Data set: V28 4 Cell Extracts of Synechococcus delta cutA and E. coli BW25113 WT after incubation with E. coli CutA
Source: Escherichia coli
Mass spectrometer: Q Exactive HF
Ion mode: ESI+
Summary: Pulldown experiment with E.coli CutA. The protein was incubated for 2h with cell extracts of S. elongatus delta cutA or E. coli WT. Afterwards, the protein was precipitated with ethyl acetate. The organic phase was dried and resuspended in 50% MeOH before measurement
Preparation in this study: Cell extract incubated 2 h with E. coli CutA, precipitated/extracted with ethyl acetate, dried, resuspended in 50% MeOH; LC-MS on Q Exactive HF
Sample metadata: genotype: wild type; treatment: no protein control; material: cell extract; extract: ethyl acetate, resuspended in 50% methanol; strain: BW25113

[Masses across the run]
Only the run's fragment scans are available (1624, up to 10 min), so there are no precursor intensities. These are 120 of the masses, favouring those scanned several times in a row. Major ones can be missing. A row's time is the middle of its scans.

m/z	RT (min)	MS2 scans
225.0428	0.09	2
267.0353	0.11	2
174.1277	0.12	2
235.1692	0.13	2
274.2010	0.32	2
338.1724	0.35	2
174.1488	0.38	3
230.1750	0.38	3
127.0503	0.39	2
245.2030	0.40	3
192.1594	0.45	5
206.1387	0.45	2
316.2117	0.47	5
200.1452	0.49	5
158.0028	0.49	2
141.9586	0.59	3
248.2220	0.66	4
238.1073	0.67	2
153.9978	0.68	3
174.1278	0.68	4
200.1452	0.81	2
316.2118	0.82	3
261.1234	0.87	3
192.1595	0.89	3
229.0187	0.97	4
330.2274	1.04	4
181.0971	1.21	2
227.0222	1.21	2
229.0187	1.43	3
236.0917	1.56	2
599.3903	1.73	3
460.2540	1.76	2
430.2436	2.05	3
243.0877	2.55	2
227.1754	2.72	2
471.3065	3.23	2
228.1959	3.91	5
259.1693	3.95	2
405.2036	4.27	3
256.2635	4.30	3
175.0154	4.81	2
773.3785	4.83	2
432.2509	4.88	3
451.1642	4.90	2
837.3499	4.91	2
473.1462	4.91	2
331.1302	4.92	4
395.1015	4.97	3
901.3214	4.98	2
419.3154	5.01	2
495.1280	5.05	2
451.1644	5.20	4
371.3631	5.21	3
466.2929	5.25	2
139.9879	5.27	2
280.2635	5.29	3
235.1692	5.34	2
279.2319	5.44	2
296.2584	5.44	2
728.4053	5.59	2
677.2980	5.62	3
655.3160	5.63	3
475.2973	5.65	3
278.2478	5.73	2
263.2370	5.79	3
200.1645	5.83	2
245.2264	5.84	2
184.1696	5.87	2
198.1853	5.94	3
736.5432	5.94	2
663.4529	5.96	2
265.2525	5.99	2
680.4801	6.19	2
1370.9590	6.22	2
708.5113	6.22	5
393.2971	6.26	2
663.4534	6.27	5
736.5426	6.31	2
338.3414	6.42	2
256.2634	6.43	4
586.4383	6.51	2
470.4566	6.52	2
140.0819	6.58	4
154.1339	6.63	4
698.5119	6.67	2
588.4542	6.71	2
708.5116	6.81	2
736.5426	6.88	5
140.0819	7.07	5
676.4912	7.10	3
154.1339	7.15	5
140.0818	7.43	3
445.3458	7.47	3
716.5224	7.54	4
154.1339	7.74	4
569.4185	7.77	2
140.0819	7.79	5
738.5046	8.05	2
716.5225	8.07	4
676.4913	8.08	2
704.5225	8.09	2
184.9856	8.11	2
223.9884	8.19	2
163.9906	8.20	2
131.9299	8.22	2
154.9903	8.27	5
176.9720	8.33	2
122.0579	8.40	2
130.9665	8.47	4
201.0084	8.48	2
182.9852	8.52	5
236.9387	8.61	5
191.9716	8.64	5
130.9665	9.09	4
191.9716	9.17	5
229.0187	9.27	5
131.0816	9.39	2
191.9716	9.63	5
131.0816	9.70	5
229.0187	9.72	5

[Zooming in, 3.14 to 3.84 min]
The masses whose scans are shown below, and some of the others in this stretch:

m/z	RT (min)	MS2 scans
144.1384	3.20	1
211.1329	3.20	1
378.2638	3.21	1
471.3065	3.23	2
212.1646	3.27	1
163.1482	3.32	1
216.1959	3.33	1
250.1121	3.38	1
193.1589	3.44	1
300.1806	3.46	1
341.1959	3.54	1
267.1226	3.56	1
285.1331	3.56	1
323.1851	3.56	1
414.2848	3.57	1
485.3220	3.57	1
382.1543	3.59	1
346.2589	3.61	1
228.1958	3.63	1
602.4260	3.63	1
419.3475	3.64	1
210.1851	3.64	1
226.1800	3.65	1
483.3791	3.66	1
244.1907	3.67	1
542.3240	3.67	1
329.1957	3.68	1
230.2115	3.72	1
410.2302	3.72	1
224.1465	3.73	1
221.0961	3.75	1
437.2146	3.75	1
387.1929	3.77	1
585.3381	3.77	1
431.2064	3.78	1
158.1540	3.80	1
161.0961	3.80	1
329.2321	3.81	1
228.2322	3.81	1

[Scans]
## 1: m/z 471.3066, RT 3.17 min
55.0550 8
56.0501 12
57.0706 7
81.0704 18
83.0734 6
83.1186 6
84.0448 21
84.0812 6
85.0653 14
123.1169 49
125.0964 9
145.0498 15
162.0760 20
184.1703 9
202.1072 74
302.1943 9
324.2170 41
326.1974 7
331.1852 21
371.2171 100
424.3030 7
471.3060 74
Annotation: Ion formula probably C24H43N2O7+. (p = 0.78).
Peak assignments:
  55.0550: C4H7+
  56.0501: C3H6N+
  57.0706: C4H9+
  81.0704: C6H9+
  84.0448: C4H6NO+
  84.0812: C5H10N+
  85.0653: C5H9O+
  123.1169: C9H15+
  125.0964: C8H13O+
  145.0498: C6H9O4+
  162.0760: C6H12NO4+
  184.1703: C11H22NO+
  202.1072: C9H16NO4+
  324.2170: C18H30NO4+
  326.1974: C17H28NO5+
  471.3060: C24H43N2O7+ (precursor)

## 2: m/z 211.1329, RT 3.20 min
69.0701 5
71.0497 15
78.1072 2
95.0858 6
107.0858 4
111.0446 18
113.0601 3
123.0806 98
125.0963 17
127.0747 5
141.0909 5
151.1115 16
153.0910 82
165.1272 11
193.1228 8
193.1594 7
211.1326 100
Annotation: Ion formula C12H19O3+; adduct and structure open. (p = 1.00).
Peak assignments:
  69.0701: C5H9+
  71.0497: C4H7O+
  95.0858: C7H11+
  111.0446: C6H7O2+
  123.0806: C8H11O+ (loss of C4H8O2)
  125.0963: C8H13O+ (loss of C4H6O2)
  127.0747: C7H11O2+ (loss of C5H8O)
  141.0909: C8H13O2+ (loss of C4H6O)
  151.1115: C10H15O+ (loss of C2H4O2)
  153.0910: C9H13O2+ (loss of C3H6O)
  165.1272: C11H17O+ (loss of CH2O2)
  193.1228: C12H17O2+ (loss of H2O)
  211.1326: C12H19O3+ (precursor)

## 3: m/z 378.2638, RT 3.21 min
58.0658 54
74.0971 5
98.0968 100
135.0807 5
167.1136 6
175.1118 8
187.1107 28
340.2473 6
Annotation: Ion formula C22H36NO4+; adduct and structure open. (p = 0.94).
Peak assignments:
  58.0658: C3H8N+
  74.0971: C4H12N+
  98.0968: C6H12N+
  135.0807: C9H11O+
  175.1118: C12H15O+

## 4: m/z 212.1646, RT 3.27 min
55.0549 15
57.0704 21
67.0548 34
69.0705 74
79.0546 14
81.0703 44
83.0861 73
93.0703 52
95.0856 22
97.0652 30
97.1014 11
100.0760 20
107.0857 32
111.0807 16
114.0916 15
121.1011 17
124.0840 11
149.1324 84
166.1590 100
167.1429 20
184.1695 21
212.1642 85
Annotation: Ion formula C12H22NO2+; adduct and structure open. (p = 1.00).
Peak assignments:
  55.0549: C4H7+
  57.0704: C4H9+
  67.0548: C5H7+
  69.0705: C5H9+
  79.0546: C6H7+
  81.0703: C6H9+
  83.0861: C6H11+
  93.0703: C7H9+
  95.0856: C7H11+
  97.0652: C6H9O+
  97.1014: C7H13+
  100.0760: C5H10NO+
  107.0857: C8H11+
  111.0807: C7H11O+
  114.0916: C6H12NO+ (loss of C6H10O)
  121.1011: C9H13+ (loss of C3H9NO2)
  149.1324: C11H17+ (loss of CH5NO2)
  166.1590: C11H20N+ (loss of CH2O2)
  167.1429: C11H19O+ (loss of CH3NO)
  184.1695: C11H22NO+ (loss of CO)
  212.1642: C12H22NO2+ (precursor)
Ranked candidates:
  azacyclotridecane-2,13-dione, O=C1CCCCCCCCCCC(=O)N1 as [M+H]+ 0.16
  12-amino-12-oxododecanoic acid, NC(=O)CCCCCCCCCCC(=O)O as [M+H-H2O]+ (in silico) 0.09
  something else 0.75

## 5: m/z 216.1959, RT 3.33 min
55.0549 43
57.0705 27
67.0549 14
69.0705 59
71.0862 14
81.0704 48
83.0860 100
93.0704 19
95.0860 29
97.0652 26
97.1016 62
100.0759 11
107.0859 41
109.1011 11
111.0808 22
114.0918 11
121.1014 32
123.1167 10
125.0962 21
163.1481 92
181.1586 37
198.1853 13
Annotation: Ion formula C12H26NO2+; adduct and structure open. (p = 1.00). Likely class: Fatty Acyls.
Peak assignments:
  55.0549: C4H7+
  57.0705: C4H9+
  67.0549: C5H7+
  69.0705: C5H9+
  71.0862: C5H11+
  81.0704: C6H9+
  83.0860: C6H11+
  93.0704: C7H9+
  95.0860: C7H11+
  97.0652: C6H9O+
  97.1016: C7H13+
  100.0759: C5H10NO+
  107.0859: C8H11+
  109.1011: C8H13+
  111.0808: C7H11O+
  114.0918: C6H12NO+
  121.1014: C9H13+
  123.1167: C9H15+
  163.1481: C12H19+ (loss of 2 H2O + NH3)
  181.1586: C12H21O+ (loss of H2O + NH3)
  198.1853: C12H24NO+ (loss of H2O)

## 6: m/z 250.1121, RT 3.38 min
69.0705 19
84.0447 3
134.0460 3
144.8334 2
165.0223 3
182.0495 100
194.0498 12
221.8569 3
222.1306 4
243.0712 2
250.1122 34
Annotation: [M+H]+ of C11H15N5S; best candidate, uncertain: N-(3-methylbut-2-enyl)-2-methylsulfanyl-7H-purin-6-amine, CSc1nc(NCC=C(C)C)c2[nH]cnc2n1. (p = 0.61).
Peak assignments:
  69.0705: C5H9+
  182.0495: C6H8N5S+ (loss of C5H8)
  194.0498: C7H8N5S+ (loss of C4H8)
  250.1122: C11H16N5S+ (precursor)
Ranked candidates for C11H15N5S [M+H]+:
  N-(3-methylbut-2-enyl)-2-methylsulfanyl-7H-purin-6-amine, CSc1nc(NCC=C(C)C)c2[nH]cnc2n1 0.61
  something else 0.39

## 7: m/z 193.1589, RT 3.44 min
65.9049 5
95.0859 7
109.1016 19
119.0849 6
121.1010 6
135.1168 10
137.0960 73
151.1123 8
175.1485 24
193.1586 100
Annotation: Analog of Cashmeran (CC1C(C)(C)C2=C(C(=O)CCC2)C1(C)C); mass difference -14.0157, -CH2. That gives C13H20O ([M+H]+). Reads as one CH2 fewer (demethylated form or lower homolog). The scaffold is a hypothesis.
Peak assignments:
  95.0859: C7H11+ (loss of C6H10O)
  109.1016: C8H13+ (loss of C5H8O)
  119.0849: C9H11+ (loss of C4H10O)
  121.1010: C9H13+ (loss of C4H8O)
  135.1168: C10H15+ (loss of C3H6O)
  137.0960: C9H13O+ (loss of C4H8)
  151.1123: C10H15O+ (loss of C3H6)
  175.1485: C13H19+ (loss of H2O)
  193.1586: C13H21O+ (precursor)

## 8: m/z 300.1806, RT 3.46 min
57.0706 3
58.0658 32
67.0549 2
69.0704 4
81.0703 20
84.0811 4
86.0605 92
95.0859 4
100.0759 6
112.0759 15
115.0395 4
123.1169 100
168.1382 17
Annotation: Ion formula C15H26NO5+; adduct and structure open. (p = 1.00).
Peak assignments:
  58.0658: C3H8N+
  81.0703: C6H9+
  86.0605: C4H8NO+
  100.0759: C5H10NO+
  112.0759: C6H10NO+
  115.0395: C5H7O3+
  123.1169: C9H15+
  168.1382: C10H18NO+

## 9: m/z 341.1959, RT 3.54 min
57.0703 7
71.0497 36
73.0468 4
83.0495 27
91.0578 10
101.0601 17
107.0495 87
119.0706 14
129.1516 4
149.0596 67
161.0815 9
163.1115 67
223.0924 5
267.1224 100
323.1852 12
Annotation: Ion C18H29O6+, likely [M+H]+ of C18H28O6; structure open. (p = 0.99). Likely class: Benzene and substituted derivatives.
Peak assignments:
  57.0703: C4H9+
  71.0497: C4H7O+
  83.0495: C5H7O+
  101.0601: C5H9O2+
  107.0495: C7H7O+
  119.0706: C5H11O3+
  149.0596: C9H9O2+
  161.0815: C7H13O4+
  163.1115: C11H15O+
  267.1224: C14H19O5+ (loss of C4H10O)
  323.1852: C18H27O5+ (loss of H2O)
Ranked candidates for C18H28O6 [M+H]+:
  CC(C)(C)c1cc(CCC(=O)OCC(CO)(CO)CO)ccc1O (in silico) 0.21
  something else 0.79

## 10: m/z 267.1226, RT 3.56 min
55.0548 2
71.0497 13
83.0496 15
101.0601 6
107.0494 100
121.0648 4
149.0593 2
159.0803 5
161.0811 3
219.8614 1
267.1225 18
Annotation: Level 3: related to the [M+H-H2O]+ ion of Phomopsolid B, CC=C(C)C(=O)OC1C=CC(=O)OC1C=CC(O)C(C)O, with -C (-12.0000 Da). Ion formula C14H19O5+. The link is tentative.
Peak assignments:
  55.0548: C4H7+
  71.0497: C4H7O+
  83.0496: C5H7O+
  101.0601: C5H9O2+
  107.0494: C7H7O+
  121.0648: C8H9O+
  149.0593: C9H9O2+
  267.1225: C14H19O5+ (precursor)

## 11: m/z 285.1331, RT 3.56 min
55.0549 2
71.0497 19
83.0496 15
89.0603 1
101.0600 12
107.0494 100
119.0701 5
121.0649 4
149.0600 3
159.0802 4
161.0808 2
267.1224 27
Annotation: Ion C14H21O6+, likely [M+H]+ of C14H20O6; structure open. (p = 1.00). Likely class: Fatty Acyls.
Peak assignments:
  71.0497: C4H7O+
  83.0496: C5H7O+
  101.0600: C5H9O2+
  107.0494: C7H7O+
  119.0701: C5H11O3+
  267.1224: C14H19O5+ (loss of H2O)
Ranked candidates for C14H20O6 [M+H]+:
  O=C(CCc1ccc(O)cc1)OCC(CO)(CO)CO (in silico) 0.18
  something else 0.82

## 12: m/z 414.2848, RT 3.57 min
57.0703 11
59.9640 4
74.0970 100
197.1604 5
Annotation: Ion formula probably C22H40NO6+. (p = 0.72).
Peak assignments:
  57.0703: C4H9+
  74.0970: C4H12N+

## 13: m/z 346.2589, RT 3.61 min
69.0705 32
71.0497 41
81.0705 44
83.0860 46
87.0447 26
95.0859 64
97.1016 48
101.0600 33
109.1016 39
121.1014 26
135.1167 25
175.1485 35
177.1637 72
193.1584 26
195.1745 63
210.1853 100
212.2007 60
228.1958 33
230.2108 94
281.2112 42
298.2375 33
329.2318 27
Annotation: Ion formula C18H36NO5+; adduct and structure open. (p = 0.93).
Peak assignments:
  69.0705: C5H9+
  71.0497: C4H7O+
  81.0705: C6H9+
  83.0860: C6H11+
  87.0447: C4H7O2+
  95.0859: C7H11+
  97.1016: C7H13+
  101.0600: C5H9O2+
  109.1016: C8H13+
  121.1014: C9H13+
  135.1167: C10H15+
  175.1485: C13H19+
  177.1637: C13H21+
  195.1745: C13H23O+
  210.1853: C13H24NO+
  212.2007: C13H26NO+
  228.1958: C13H26NO2+
  281.2112: C17H29O3+
  298.2375: C17H32NO3+ (loss of CH4O2)

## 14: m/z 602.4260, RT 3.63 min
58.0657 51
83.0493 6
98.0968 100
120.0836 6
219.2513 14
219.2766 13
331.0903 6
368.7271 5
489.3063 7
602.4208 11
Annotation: Low-mass fragments fit 98.0968 C6H12N+, 83.0493 C5H7O+.

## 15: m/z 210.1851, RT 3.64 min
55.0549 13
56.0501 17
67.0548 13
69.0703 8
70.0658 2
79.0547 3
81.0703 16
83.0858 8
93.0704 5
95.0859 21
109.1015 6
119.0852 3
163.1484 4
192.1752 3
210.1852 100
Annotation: Ion formula C13H24NO+; adduct and structure open. (p = 0.99).
Peak assignments:
  55.0549: C4H7+
  56.0501: C3H6N+
  67.0548: C5H7+
  69.0703: C5H9+
  70.0658: C4H8N+
  79.0547: C6H7+
  81.0703: C6H9+
  83.0858: C6H11+
  93.0704: C7H9+
  95.0859: C7H11+
  109.1015: C8H13+
  163.1484: C12H19+ (loss of CH5NO)
  192.1752: C13H22N+ (loss of H2O)
  210.1852: C13H24NO+ (precursor)

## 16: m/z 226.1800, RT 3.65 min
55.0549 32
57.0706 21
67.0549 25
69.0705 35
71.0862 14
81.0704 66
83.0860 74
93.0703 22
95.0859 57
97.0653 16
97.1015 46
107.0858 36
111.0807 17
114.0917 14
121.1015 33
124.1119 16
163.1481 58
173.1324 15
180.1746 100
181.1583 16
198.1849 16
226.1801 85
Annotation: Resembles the [M+H-H2O]+ spectrum of FA 13:1;O2 (m/z 227.1642); the precursor differs by +HN -O. Ion formula C13H24NO2+. Reads as O replaced by NH (such as acid to amide). The scaffold is a hypothesis.
Peak assignments:
  55.0549: C4H7+
  57.0706: C4H9+
  67.0549: C5H7+
  69.0705: C5H9+
  71.0862: C5H11+
  81.0704: C6H9+
  83.0860: C6H11+
  93.0703: C7H9+
  95.0859: C7H11+
  97.0653: C6H9O+
  97.1015: C7H13+
  107.0858: C8H11+
  111.0807: C7H11O+
  114.0917: C6H12NO+
  121.1015: C9H13+
  124.1119: C8H14N+
  163.1481: C12H19+ (loss of CH5NO2)
  180.1746: C12H22N+ (loss of CH2O2)
  181.1583: C12H21O+ (loss of CH3NO)
  226.1801: C13H24NO2+ (precursor)

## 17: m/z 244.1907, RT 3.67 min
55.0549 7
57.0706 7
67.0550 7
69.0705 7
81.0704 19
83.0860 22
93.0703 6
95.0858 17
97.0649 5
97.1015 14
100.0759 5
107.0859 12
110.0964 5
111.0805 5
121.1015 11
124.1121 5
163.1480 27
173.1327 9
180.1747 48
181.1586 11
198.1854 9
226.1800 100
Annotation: Ion C13H26NO3+, likely [M+H]+ of C13H25NO3; structure open. (p = 0.98). Likely class: Fatty Acyls.
Peak assignments:
  55.0549: C4H7+
  57.0706: C4H9+
  67.0550: C5H7+
  69.0705: C5H9+
  81.0704: C6H9+
  83.0860: C6H11+
  93.0703: C7H9+
  95.0858: C7H11+
  97.0649: C6H9O+
  97.1015: C7H13+
  100.0759: C5H10NO+
  107.0859: C8H11+
  110.0964: C7H12N+
  111.0805: C7H11O+
  121.1015: C9H13+
  124.1121: C8H14N+
  163.1480: C12H19+
  173.1327: C13H17+
  180.1747: C12H22N+ (loss of CH2O2 + H2O)
  181.1586: C12H21O+ (loss of CH5NO2)
  198.1854: C12H24NO+ (loss of CH2O2)
  226.1800: C13H24NO2+ (loss of H2O)
Ranked candidates for C13H25NO3 [M+H]+:
  13-amino-13-oxotridecanoic acid, NC(=O)CCCCCCCCCCCC(=O)O (in silico) 0.21
  something else 0.79

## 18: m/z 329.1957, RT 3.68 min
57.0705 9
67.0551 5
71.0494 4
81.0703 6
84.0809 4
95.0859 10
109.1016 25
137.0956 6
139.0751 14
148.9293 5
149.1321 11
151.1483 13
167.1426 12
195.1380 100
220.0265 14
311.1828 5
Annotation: Ion C17H29O6+, likely [M+H]+ of C17H28O6; structure open. (p = 0.80).
Peak assignments:
  57.0705: C4H9+
  67.0551: C5H7+
  81.0703: C6H9+
  95.0859: C7H11+
  109.1016: C8H13+
  137.0956: C9H13O+
  139.0751: C8H11O2+
  149.1321: C11H17+
  151.1483: C11H19+
  167.1426: C11H19O+
  195.1380: C12H19O2+

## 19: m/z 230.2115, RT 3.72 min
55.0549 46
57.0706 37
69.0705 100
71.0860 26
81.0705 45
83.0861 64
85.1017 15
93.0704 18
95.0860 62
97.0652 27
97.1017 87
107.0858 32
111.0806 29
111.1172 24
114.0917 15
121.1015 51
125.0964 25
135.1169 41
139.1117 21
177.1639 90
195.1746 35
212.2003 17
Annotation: Ion C13H28NO2+, likely [M+H]+ of C13H27NO2; structure open. (p = 0.82). Likely class: Fatty Acyls.
Peak assignments:
  55.0549: C4H7+
  57.0706: C4H9+
  69.0705: C5H9+
  71.0860: C5H11+
  81.0705: C6H9+
  83.0861: C6H11+
  85.1017: C6H13+
  93.0704: C7H9+
  95.0860: C7H11+
  97.0652: C6H9O+
  97.1017: C7H13+
  107.0858: C8H11+
  111.0806: C7H11O+
  111.1172: C8H15+
  114.0917: C6H12NO+
  121.1015: C9H13+
  125.0964: C8H13O+
  135.1169: C10H15+
  177.1639: C13H21+ (loss of 2 H2O + NH3)
  195.1746: C13H23O+ (loss of H2O + NH3)
  212.2003: C13H26NO+ (loss of H2O)
Ranked candidates for C13H27NO2 [M+H]+:
  NC(=O)CCCCCCCCCCCCO (in silico) 0.07
  13-amino-tridecanoic acid, NCCCCCCCCCCCCC(=O)O 0.05
  12-aminotridecanoic acid, CC(N)CCCCCCCCCCC(=O)O 0.05
  something else 0.83

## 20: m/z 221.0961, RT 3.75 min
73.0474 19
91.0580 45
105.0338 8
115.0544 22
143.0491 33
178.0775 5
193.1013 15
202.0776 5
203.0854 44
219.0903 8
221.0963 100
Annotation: Ion C16H13O+, likely [M+H]+ of C16H12O; structure open. (p = 0.95).
Peak assignments:
  105.0338: C7H5O+
  115.0544: C9H7+
  143.0491: C10H7O+ (loss of C6H6)
  178.0775: C14H10+•
  193.1013: C15H13+ (loss of CO)
  202.0776: C16H10+•
  203.0854: C16H11+ (loss of H2O)

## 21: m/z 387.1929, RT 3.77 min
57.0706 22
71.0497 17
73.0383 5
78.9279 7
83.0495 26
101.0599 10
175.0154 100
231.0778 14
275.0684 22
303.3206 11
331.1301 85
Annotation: Ion formula probably C21H27N2O5+. (p = 0.75).
Peak assignments:
  57.0706: C4H9+
  71.0497: C4H7O+
  83.0495: C5H7O+
  101.0599: C5H9O2+
  231.0778: C12H11N2O3+
  331.1301: C17H19N2O5+ (loss of C4H8)

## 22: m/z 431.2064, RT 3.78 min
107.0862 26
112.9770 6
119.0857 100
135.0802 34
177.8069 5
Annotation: Ion formula C24H31O7+; adduct and structure open. (p = 0.98).
Peak assignments:
  107.0862: C8H11+
  119.0857: C9H11+
  135.0802: C9H11O+

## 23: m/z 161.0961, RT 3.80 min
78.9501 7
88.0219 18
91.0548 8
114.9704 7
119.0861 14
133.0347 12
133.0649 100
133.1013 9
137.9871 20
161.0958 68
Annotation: Ion formula C11H13O+; adduct and structure open. (p = 1.00).
Peak assignments:
  91.0548: C7H7+ (loss of C4H6O)
  119.0861: C9H11+ (loss of C2H2O)
  133.0649: C9H9O+ (loss of C2H4)
  133.1013: C10H13+ (loss of CO)
  161.0958: C11H13O+ (precursor)
Ranked candidates for C11H14O2 [M+H-H2O]+:
  3-(4-ethylphenyl)propanoic Acid, CCc1ccc(CCC(=O)O)cc1 0.07
  Ethyl 3-phenylpropionate, CCOC(=O)CCc1ccccc1 0.06
  something else 0.87

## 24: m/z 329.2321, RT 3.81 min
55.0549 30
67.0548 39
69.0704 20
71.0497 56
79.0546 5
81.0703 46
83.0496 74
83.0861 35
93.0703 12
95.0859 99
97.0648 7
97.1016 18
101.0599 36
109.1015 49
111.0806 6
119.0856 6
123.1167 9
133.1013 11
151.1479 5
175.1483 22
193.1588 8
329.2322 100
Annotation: Ion formula C18H33O5+; adduct and structure open. (p = 0.99).
Peak assignments:
  55.0549: C4H7+
  67.0548: C5H7+
  69.0704: C5H9+
  71.0497: C4H7O+
  79.0546: C6H7+
  81.0703: C6H9+
  83.0496: C5H7O+
  83.0861: C6H11+
  93.0703: C7H9+
  95.0859: C7H11+
  97.0648: C6H9O+
  97.1016: C7H13+
  101.0599: C5H9O2+
  109.1015: C8H13+
  111.0806: C7H11O+
  119.0856: C9H11+
  123.1167: C9H15+
  133.1013: C10H13+
  151.1479: C11H19+
  175.1483: C13H19+
  193.1588: C13H21O+
  329.2322: C18H33O5+ (precursor)

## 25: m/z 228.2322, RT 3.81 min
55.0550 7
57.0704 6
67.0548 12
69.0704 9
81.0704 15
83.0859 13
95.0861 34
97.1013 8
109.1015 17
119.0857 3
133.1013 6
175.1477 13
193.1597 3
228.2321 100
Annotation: Ion formula C14H30NO+; adduct and structure open. (p = 1.00).
Peak assignments:
  55.0550: C4H7+
  57.0704: C4H9+
  67.0548: C5H7+
  69.0704: C5H9+
  81.0704: C6H9+
  83.0859: C6H11+
  95.0861: C7H11+
  97.1013: C7H13+
  109.1015: C8H13+
  228.2321: C14H30NO+ (precursor)

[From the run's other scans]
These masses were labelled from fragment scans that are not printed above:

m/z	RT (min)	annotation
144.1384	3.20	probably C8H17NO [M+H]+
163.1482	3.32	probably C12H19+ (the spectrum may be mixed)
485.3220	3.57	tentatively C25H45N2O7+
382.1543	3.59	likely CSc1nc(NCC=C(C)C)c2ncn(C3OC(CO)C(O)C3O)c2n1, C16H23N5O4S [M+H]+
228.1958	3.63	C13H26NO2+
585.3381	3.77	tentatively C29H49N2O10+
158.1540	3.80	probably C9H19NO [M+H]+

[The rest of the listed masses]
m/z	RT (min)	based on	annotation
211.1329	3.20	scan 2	C12H19O3+
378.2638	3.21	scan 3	C22H36NO4+
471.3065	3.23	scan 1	tentatively C24H43N2O7+
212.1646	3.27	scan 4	C12H22NO2+
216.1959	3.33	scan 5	C12H26NO2+
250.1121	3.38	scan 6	tentatively N-(3-methylbut-2-enyl)-2-methylsulfanyl-7H-purin-6-amine, C11H15N5S [M+H]+
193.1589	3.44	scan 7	probably C13H20O [M+H]+
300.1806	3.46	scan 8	C15H26NO5+
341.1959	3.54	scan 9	probably C18H28O6 [M+H]+
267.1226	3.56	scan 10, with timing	probably [M+H-H2O]+ of the molecule that gives 285.1331 (C14H20O6)
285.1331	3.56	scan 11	probably C14H20O6 [M+H]+
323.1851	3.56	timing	probably [M+H-H2O]+ of the molecule that gives 341.1959 (C18H28O6)
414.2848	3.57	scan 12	tentatively C22H40NO6+
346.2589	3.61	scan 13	C18H36NO5+
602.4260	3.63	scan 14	unassigned
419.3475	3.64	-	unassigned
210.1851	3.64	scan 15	C13H24NO+
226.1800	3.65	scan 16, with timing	probably [M+H-H2O]+ of the molecule that gives 244.1907 (C13H25NO3)
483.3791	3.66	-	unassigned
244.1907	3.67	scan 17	probably C13H25NO3 [M+H]+
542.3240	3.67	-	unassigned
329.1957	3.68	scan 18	probably C17H28O6 [M+H]+
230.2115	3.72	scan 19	probably C13H27NO2 [M+H]+
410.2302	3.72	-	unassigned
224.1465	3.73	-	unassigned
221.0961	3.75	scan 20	probably C16H12O [M+H]+
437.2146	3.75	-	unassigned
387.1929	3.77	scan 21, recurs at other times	tentatively C21H27N2O5+ (perhaps background, or a peak's tail)
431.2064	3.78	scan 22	C24H31O7+
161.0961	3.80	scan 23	C11H13O+
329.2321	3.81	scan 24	C18H33O5+
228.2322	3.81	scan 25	C14H30NO+

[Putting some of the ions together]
- At 3.54 min, 2 masses probably come from one molecule, C18H28O6: 341.1959 [M+H]+ and 323.1851 [M+H-H2O]+.
- At 3.56 min, 2 masses probably come from one molecule, C14H20O6: 285.1331 [M+H]+ and 267.1226 [M+H-H2O]+.
- At 3.67 min, 2 masses probably come from one molecule, C13H25NO3: 244.1907 [M+H]+ and 226.1800 [M+H-H2O]+.